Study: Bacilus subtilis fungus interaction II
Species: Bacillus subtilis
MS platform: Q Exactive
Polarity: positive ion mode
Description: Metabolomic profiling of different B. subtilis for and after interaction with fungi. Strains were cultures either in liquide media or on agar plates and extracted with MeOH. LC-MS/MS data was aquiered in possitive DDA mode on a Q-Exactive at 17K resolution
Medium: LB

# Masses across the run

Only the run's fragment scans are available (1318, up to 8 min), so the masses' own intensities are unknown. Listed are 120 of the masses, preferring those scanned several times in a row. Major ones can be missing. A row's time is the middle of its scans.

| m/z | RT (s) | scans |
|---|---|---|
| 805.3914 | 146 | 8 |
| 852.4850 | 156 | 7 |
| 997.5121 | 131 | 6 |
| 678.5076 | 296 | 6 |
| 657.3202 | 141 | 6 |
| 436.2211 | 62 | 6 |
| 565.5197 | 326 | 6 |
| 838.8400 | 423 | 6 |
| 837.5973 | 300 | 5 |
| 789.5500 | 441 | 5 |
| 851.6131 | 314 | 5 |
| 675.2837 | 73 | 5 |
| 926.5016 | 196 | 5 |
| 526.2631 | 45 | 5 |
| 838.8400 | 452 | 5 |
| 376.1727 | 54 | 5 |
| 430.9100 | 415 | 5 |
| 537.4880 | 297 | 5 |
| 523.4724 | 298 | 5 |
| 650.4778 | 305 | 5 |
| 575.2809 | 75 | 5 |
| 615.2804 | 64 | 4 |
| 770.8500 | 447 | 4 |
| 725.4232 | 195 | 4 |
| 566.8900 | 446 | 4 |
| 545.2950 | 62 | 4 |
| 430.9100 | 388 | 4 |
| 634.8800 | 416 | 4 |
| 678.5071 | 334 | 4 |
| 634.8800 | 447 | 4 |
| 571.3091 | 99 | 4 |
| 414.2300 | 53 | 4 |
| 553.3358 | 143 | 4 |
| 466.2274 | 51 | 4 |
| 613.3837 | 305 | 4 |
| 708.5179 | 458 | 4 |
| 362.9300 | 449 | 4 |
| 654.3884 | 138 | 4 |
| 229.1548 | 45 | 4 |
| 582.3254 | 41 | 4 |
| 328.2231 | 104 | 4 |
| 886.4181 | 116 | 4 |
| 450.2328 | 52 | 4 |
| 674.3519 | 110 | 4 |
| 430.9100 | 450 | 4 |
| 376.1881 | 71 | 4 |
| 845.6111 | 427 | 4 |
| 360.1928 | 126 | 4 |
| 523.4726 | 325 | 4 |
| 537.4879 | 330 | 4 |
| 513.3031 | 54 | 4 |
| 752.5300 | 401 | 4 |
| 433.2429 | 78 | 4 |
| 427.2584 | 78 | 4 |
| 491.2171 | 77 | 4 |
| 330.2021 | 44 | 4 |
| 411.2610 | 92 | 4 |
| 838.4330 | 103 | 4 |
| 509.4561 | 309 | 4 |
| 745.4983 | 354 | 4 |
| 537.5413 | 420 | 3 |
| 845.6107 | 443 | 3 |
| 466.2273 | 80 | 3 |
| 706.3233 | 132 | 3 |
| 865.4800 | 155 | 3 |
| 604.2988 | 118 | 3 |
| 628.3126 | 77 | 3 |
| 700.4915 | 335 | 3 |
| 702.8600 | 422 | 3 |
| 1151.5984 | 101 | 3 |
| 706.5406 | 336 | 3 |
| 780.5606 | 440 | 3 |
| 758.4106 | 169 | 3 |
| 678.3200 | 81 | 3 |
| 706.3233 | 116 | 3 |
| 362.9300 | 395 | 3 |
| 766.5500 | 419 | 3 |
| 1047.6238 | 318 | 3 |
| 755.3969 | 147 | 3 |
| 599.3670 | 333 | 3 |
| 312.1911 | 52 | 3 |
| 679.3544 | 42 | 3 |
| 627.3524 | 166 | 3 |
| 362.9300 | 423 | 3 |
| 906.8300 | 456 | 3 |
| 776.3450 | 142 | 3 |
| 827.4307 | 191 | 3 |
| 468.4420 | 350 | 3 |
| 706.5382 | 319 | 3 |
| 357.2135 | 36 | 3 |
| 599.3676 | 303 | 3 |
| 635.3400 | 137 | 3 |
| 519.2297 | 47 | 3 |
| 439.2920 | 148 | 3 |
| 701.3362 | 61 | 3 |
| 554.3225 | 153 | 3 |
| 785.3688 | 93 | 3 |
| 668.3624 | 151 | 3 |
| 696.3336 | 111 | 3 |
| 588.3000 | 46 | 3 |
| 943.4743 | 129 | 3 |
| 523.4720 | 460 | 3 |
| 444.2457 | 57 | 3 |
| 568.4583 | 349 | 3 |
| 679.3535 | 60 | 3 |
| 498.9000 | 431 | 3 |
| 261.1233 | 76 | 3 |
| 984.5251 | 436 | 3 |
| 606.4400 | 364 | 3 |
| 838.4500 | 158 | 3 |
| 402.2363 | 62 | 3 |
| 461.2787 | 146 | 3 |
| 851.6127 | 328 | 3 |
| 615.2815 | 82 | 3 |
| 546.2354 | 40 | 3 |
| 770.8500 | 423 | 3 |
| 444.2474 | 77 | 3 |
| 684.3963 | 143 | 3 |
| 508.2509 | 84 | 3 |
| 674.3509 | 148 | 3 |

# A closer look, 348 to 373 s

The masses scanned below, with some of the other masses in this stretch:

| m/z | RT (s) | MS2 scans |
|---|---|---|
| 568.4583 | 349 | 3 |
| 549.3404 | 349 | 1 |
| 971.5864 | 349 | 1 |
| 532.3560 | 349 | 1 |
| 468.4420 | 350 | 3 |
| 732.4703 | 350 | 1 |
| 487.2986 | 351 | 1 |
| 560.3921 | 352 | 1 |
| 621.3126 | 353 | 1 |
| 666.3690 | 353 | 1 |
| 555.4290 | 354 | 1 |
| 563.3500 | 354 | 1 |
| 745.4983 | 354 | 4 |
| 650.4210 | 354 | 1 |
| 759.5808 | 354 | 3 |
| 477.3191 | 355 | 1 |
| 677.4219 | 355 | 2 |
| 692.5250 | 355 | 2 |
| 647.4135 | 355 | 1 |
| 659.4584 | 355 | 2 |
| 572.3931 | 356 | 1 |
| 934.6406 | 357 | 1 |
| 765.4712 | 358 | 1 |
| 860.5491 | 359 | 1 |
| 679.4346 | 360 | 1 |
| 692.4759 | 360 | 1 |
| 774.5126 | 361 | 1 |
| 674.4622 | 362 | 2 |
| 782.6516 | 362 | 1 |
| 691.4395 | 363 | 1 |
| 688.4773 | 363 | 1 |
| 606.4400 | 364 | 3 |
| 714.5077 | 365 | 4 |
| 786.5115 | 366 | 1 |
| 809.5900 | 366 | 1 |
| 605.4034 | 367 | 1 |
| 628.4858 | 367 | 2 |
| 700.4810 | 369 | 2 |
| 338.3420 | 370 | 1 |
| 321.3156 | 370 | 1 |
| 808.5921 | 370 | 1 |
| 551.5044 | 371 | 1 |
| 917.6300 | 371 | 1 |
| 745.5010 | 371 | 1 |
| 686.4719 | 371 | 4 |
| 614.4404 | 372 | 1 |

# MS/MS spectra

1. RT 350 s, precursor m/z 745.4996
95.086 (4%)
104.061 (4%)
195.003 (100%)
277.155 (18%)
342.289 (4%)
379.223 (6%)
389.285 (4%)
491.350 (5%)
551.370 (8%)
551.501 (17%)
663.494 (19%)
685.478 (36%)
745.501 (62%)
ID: Best ion formula, uncertain: C38H75NaO10P+. Estimated probability 0.54.
Assigned peaks: 195.003 C3H9NaO6P+; 277.155 C11H27NaO4P+; 379.223 C16H37NaO6P+; 389.285 C28H37O+; 491.350 C26H52O6P+; 551.370 C26H57NaO8P+; 551.501 C33H68NaO4+; 663.494 C34H73NaO8P+ loss of C4H2O2; 685.478 C36H71NaO8P+ loss of C2H4O2; 745.501 C38H75NaO10P+ (precursor)

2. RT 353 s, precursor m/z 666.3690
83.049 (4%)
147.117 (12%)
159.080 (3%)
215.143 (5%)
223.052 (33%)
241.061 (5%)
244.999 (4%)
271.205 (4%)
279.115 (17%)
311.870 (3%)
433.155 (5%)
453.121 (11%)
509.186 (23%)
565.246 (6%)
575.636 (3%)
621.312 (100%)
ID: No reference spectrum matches. No confident formula. Neutral losses: C2H7N to 621.312. By mass alone: 147.117 C11H15+.

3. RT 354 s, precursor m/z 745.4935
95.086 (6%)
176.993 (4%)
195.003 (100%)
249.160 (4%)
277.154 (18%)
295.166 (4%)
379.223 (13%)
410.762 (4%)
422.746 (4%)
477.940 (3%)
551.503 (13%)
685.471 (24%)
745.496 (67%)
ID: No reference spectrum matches. Candidate ion formulas, none certain: C42H70N2O7P+, score 0.09. Neutral losses: C2H4O2 to 685.471. By mass alone: 95.086 C7H11+.

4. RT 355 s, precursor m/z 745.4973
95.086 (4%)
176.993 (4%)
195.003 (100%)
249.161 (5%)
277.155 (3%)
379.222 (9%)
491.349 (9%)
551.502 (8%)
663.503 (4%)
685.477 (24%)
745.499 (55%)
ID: Best ion formula, uncertain: C38H75NaO10P+. Estimated probability 0.54.
Assigned peaks: 95.086 C7H11+; 195.003 C3H9NaO6P+; 379.222 C16H37NaO6P+; 551.502 C33H68NaO4+; 685.477 C36H71NaO8P+ loss of C2H4O2; 745.499 C38H75NaO10P+ (precursor)

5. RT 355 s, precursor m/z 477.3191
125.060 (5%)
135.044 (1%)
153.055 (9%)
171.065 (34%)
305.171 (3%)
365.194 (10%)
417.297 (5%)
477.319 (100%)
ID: C26H46NaO6+; most likely C26H46O6 as [M+Na]+. No structure assigned. Estimated probability 0.90.
Assigned peaks: 125.060 C7H9O2+; 153.055 C8H9O3+; 171.065 C8H11O4+; 365.194 C18H30NaO6+; 417.297 C24H42NaO4+ loss of C2H4O2; 477.319 C26H46NaO6+ (precursor)
Chance of each structure for C26H46O6 [M+Na]+: CCCCC(CC)COC(=O)C1CCC(OC(C)=O)CC1C(=O)OCC(CC)CCCC (in silico) (0.06); CCCCC(CC)COC(=O)C1CC(OC(C)=O)CC(C(=O)OCC(CC)CCCC)C1 (in silico) (0.04); none of these (0.90)

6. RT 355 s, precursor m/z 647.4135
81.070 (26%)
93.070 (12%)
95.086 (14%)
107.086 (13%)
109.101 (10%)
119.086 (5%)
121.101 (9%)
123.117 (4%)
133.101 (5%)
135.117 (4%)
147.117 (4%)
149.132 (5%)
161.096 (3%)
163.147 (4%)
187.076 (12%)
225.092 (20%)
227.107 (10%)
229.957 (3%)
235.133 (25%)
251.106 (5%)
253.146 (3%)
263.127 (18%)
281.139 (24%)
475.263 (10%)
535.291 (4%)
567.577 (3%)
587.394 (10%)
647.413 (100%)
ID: Best ion formula, uncertain: C35H60NaO9+. This scan alone may not settle the call. Estimated probability 0.74.
Assigned peaks: 81.070 C6H9+; 93.070 C7H9+; 95.086 C7H11+; 107.086 C8H11+; 109.101 C8H13+; 119.086 C9H11+; 121.101 C9H13+; 123.117 C9H15+; 133.101 C10H13+; 135.117 C10H15+; 147.117 C11H15+; 149.132 C11H17+; 161.096 C11H13O+; 187.076 C12H11O2+; 225.092 C15H13O2+; 227.107 C15H15O2+; 235.133 C14H19O3+; 251.106 C17H15O2+; 281.139 C15H21O5+; 587.394 C33H56NaO7+ loss of C2H4O2; 647.413 C35H60NaO9+ (precursor)

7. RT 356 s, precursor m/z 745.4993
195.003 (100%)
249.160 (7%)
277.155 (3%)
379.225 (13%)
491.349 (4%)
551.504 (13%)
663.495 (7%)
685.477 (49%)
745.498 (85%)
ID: Best ion formula, uncertain: C38H75NaO10P+. Estimated probability 0.54.
Assigned peaks: 195.003 C3H9NaO6P+; 551.504 C35H67O4+; 685.477 C36H71NaO8P+ loss of C2H4O2; 745.498 C38H75NaO10P+ (precursor)

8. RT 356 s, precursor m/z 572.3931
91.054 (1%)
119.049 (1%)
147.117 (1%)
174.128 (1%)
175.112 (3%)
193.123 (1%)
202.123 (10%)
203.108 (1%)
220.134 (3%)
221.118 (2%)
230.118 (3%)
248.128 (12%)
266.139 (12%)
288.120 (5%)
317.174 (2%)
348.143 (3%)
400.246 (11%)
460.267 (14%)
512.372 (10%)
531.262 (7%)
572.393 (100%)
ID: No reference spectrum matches. No confident formula. Neutral losses: C2H4O2 to 512.372. By mass alone: 174.128 C12H16N+, 147.117 C11H15+.

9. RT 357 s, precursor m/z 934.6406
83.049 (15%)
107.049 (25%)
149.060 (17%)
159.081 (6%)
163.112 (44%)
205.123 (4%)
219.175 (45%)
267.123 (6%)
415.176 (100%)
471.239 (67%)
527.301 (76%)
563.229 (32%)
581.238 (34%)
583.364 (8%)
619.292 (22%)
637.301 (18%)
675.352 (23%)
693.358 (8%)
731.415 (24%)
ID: Likely CC(C)(C)c1cc(CCC(=O)OCC(CO)(COC(=O)CCc2cc(C(C)(C)C)c(O)c(C(C)(C)C)c2)COC(=O)CCc2cc(C(C)(C)C)c(O)c(C(C)(C)C)c2)cc(C(C)(C)C)c1O (C56H84O10, [M+NH4]+). Estimated probability 0.75.
Assigned peaks: 83.049 C5H7O+; 107.049 C7H7O+ hydroxybenzyl; 149.060 C9H9O2+; 159.081 C11H11O+; 163.112 C11H15O+; 219.175 C15H23O+ (*Cc1cc(C(C)(C)C)c(O)c(C(C)(C)C)c1); 267.123 C14H19O5+; 415.176 C23H27O7+; 471.239 C27H35O7+; 527.301 C31H43O7+; 581.238 C32H37O10+; 583.364 C35H51O7+; 637.301 C36H45O10+
Chance of each structure for C56H84O10 [M+NH4]+: CC(C)(C)c1cc(CCC(=O)OCC(CO)(COC(=O)CCc2cc(C(C)(C)C)c(O)c(C(C)(C)C)c2)COC(=O)CCc2cc(C(C)(C)C)c(O)c(C(C)(C)C)c2)cc(C(C)(C)C)c1O (0.75); none of these (0.25)

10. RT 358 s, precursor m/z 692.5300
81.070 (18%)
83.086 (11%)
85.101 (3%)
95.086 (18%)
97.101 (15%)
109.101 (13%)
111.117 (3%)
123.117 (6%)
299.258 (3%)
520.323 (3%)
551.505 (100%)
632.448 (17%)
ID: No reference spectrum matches. No confident formula. By mass alone: 123.117 C9H15+, 109.101 C8H13+, 97.101 C7H13+, 95.086 C7H11+, 83.086 C6H11+, 81.070 C6H9+.

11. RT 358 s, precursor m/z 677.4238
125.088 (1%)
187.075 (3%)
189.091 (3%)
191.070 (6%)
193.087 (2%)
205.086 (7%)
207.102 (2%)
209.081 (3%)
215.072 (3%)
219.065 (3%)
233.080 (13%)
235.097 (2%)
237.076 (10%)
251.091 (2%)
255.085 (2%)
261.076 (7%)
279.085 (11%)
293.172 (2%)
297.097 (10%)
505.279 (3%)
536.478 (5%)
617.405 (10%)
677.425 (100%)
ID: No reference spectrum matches. No confident formula.

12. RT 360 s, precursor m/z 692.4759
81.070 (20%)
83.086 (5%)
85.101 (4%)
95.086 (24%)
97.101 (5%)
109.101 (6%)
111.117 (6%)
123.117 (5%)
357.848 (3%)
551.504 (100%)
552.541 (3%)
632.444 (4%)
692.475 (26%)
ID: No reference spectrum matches. Candidate ion formulas, none certain: C36H70NO9S+, score 0.10. By mass alone: 111.117 C8H15+, 109.101 C8H13+, 95.086 C7H11+, 83.086 C6H11+, 81.070 C6H9+.

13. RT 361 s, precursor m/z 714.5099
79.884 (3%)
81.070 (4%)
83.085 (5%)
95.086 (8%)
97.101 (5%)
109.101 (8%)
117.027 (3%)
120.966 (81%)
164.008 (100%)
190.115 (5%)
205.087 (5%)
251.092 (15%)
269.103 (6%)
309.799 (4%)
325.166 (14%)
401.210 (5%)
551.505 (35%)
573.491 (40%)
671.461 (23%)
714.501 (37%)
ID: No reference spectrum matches. No confident formula. Neutral losses: C2H8NO4P to 573.491. By mass alone: 109.101 C8H13+, 97.101 C7H13+, 95.086 C7H11+.

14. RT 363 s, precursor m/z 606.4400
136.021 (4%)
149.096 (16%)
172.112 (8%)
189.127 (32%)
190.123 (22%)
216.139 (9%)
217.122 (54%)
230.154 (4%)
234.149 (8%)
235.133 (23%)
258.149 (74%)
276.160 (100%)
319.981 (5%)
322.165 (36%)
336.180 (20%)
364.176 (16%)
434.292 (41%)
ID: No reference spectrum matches. No confident formula. By mass alone: 172.112 C12H14N+, 149.096 C10H13O+.

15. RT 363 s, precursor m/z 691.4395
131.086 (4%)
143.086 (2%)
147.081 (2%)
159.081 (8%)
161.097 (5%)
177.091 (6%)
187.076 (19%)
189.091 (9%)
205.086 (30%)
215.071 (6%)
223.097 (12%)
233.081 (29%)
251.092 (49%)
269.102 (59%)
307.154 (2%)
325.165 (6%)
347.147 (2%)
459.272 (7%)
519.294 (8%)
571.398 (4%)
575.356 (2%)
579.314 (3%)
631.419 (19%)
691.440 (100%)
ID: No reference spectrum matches. Candidate ion formulas, none certain: C37H64NaO10+, score 0.33. Neutral losses: C2H4O2 to 631.419. By mass alone: 131.086 C10H11+.

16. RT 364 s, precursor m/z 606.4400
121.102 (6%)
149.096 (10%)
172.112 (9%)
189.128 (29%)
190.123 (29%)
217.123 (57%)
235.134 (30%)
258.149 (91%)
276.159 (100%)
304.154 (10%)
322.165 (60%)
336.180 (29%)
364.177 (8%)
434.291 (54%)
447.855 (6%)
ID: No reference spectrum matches. No confident formula. By mass alone: 172.112 C12H14N+, 149.096 C10H13O+.

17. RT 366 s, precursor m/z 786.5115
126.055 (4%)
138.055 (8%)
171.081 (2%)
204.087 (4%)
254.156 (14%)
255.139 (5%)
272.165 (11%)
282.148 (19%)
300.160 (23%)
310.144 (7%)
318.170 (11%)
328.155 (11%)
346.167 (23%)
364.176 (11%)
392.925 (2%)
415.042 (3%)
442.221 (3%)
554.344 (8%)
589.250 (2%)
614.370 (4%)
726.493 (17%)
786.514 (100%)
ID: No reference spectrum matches. No confident formula. By mass alone: 138.055 C7H8NO2+, 126.055 C6H8NO2+.

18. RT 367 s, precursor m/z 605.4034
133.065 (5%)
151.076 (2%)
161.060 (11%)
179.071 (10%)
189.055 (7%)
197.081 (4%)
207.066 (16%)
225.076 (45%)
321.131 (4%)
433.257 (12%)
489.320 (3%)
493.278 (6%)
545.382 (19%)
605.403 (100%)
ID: Best ion formula, uncertain: C33H58NaO8+. Estimated probability 0.67.
Assigned peaks: 133.065 C9H9O+; 151.076 C9H11O2+; 161.060 C10H9O2+; 179.071 C10H11O3+; 189.055 C11H9O3+; 197.081 C10H13O4+; 207.066 C11H11O4+; 225.076 C11H13O5+; 321.131 C15H22NaO6+; 433.257 C23H38NaO6+; 489.320 C27H46NaO6+; 493.278 C25H42NaO8+; 545.382 C31H54NaO6+ loss of C2H4O2; 605.403 C33H58NaO8+ (precursor)

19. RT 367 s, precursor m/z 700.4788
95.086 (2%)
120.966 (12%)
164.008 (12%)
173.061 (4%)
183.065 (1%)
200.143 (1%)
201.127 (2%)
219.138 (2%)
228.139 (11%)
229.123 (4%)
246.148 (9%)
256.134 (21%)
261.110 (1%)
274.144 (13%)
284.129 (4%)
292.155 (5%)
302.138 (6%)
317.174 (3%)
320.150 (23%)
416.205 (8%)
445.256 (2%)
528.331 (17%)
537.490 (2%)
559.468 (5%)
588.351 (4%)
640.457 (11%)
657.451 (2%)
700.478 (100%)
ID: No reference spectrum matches. No confident formula. Neutral losses: C2H4O2 to 640.457. By mass alone: 95.086 C7H11+.

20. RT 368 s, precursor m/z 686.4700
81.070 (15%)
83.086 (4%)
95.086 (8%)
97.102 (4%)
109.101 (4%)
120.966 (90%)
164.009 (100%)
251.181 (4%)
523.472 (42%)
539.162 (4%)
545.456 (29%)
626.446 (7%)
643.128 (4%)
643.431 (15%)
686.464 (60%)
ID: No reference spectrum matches. No confident formula. By mass alone: 95.086 C7H11+, 81.070 C6H9+.

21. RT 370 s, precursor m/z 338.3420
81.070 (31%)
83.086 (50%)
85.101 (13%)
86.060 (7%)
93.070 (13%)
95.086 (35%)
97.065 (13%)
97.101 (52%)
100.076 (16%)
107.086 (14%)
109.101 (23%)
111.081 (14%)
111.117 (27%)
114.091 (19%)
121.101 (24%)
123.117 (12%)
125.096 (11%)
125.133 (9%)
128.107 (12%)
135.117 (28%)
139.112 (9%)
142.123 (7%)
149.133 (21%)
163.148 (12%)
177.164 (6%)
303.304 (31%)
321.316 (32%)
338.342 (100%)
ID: C22H44NO+; most likely C22H43NO as [M+H]+. No structure assigned. Estimated probability 0.98. Class: Fatty Acyls.
Assigned peaks: 81.070 C6H9+; 83.086 C6H11+; 85.101 C6H13+; 86.060 C4H8NO+; 93.070 C7H9+; 95.086 C7H11+; 97.065 C6H9O+; 97.101 C7H13+; 100.076 C5H10NO+; 107.086 C8H11+; 109.101 C8H13+; 111.081 C7H11O+; 111.117 C8H15+; 114.091 C6H12NO+; 121.101 C9H13+; 123.117 C9H15+; 125.096 C8H13O+; 125.133 C9H17+; 128.107 C7H14NO+; 135.117 C10H15+; 139.112 C9H15O+; 142.123 C8H16NO+; 149.133 C11H17+; 163.148 C12H19+; 177.164 C13H21+; 303.304 C22H39+ loss of H2O + NH3; 321.316 C22H41O+ loss of NH3; 338.342 C22H44NO+ (precursor)

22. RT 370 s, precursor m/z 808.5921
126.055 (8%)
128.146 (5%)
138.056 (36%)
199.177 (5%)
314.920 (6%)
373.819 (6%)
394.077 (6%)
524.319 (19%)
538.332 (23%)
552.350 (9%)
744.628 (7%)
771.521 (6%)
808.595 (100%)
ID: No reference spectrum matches. No confident formula. By mass alone: 138.056 C7H8NO2+, 126.055 C6H8NO2+.

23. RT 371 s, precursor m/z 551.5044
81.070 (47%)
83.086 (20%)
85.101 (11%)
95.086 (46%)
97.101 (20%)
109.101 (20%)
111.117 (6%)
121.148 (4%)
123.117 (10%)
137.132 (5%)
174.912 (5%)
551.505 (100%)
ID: Best ion formula, uncertain: C35H67O4+. Estimated probability 0.70.
Assigned peaks: 81.070 C6H9+; 83.086 C6H11+; 85.101 C6H13+; 95.086 C7H11+; 97.101 C7H13+; 109.101 C8H13+; 111.117 C8H15+; 123.117 C9H15+; 137.132 C10H17+; 551.505 C35H67O4+ (precursor)

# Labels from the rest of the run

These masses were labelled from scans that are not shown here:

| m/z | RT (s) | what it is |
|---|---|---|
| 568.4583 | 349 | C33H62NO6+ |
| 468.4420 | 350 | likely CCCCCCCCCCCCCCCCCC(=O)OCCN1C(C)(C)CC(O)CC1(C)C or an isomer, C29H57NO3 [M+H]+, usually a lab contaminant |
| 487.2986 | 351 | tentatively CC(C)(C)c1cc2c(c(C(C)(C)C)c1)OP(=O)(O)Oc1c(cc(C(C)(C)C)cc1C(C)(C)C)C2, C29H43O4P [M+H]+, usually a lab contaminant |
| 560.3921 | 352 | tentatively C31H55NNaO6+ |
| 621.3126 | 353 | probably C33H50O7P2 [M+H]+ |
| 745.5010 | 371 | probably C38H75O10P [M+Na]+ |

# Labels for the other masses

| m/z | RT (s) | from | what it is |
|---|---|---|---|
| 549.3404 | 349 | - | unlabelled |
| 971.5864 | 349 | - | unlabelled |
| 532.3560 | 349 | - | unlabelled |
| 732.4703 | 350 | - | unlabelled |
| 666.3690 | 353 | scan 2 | unlabelled |
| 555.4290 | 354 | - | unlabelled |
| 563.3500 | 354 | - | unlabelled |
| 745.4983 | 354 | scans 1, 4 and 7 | tentatively C38H75NaO10P+ |
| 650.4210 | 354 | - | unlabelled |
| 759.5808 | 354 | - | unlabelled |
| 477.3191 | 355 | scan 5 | probably C26H46O6 [M+Na]+ |
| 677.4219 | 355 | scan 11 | unlabelled |
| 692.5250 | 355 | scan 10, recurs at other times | unlabelled (perhaps background, or a peak's tail) |
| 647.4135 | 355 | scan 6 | tentatively C35H60NaO9+ |
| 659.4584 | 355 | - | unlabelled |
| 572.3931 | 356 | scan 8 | unlabelled |
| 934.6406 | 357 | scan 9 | likely CC(C)(C)c1cc(CCC(=O)OCC(CO)(COC(=O)CCc2cc(C(C)(C)C)c(O)c(C(C)(C)C)c2)COC(=O)CCc2cc(C(C)(C)C)c(O)c(C(C)(C)C)c2)cc(C(C)(C)C)c1O, C56H84O10 [M+NH4]+, usually a lab contaminant |
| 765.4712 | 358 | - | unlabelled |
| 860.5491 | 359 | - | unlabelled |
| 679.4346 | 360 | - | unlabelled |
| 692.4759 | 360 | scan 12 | unlabelled |
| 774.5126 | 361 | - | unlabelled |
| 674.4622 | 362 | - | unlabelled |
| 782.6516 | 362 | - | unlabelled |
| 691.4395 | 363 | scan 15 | unlabelled |
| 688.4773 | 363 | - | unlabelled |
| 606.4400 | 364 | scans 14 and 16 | unlabelled |
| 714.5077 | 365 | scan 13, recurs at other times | unlabelled (perhaps background, or a peak's tail) |
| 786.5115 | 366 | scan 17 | unlabelled |
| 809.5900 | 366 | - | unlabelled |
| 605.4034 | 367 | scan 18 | tentatively C33H58NaO8+ |
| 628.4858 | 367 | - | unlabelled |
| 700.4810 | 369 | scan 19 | unlabelled |
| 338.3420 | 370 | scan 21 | probably C22H43NO [M+H]+ |
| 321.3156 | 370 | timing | probably [M+H-NH3]+ of the molecule that gives 338.3420 (C22H43NO) |
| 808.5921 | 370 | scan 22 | unlabelled |
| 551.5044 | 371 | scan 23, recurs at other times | tentatively C35H67O4+ (perhaps background, or a peak's tail) |
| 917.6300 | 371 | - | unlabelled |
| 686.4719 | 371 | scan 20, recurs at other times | unlabelled (perhaps background, or a peak's tail) |
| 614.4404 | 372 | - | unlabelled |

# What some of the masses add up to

- At 370 s, 2 masses probably come from one molecule, C22H43NO: 338.3420 [M+H]+ and 321.3156 [M+H-NH3]+.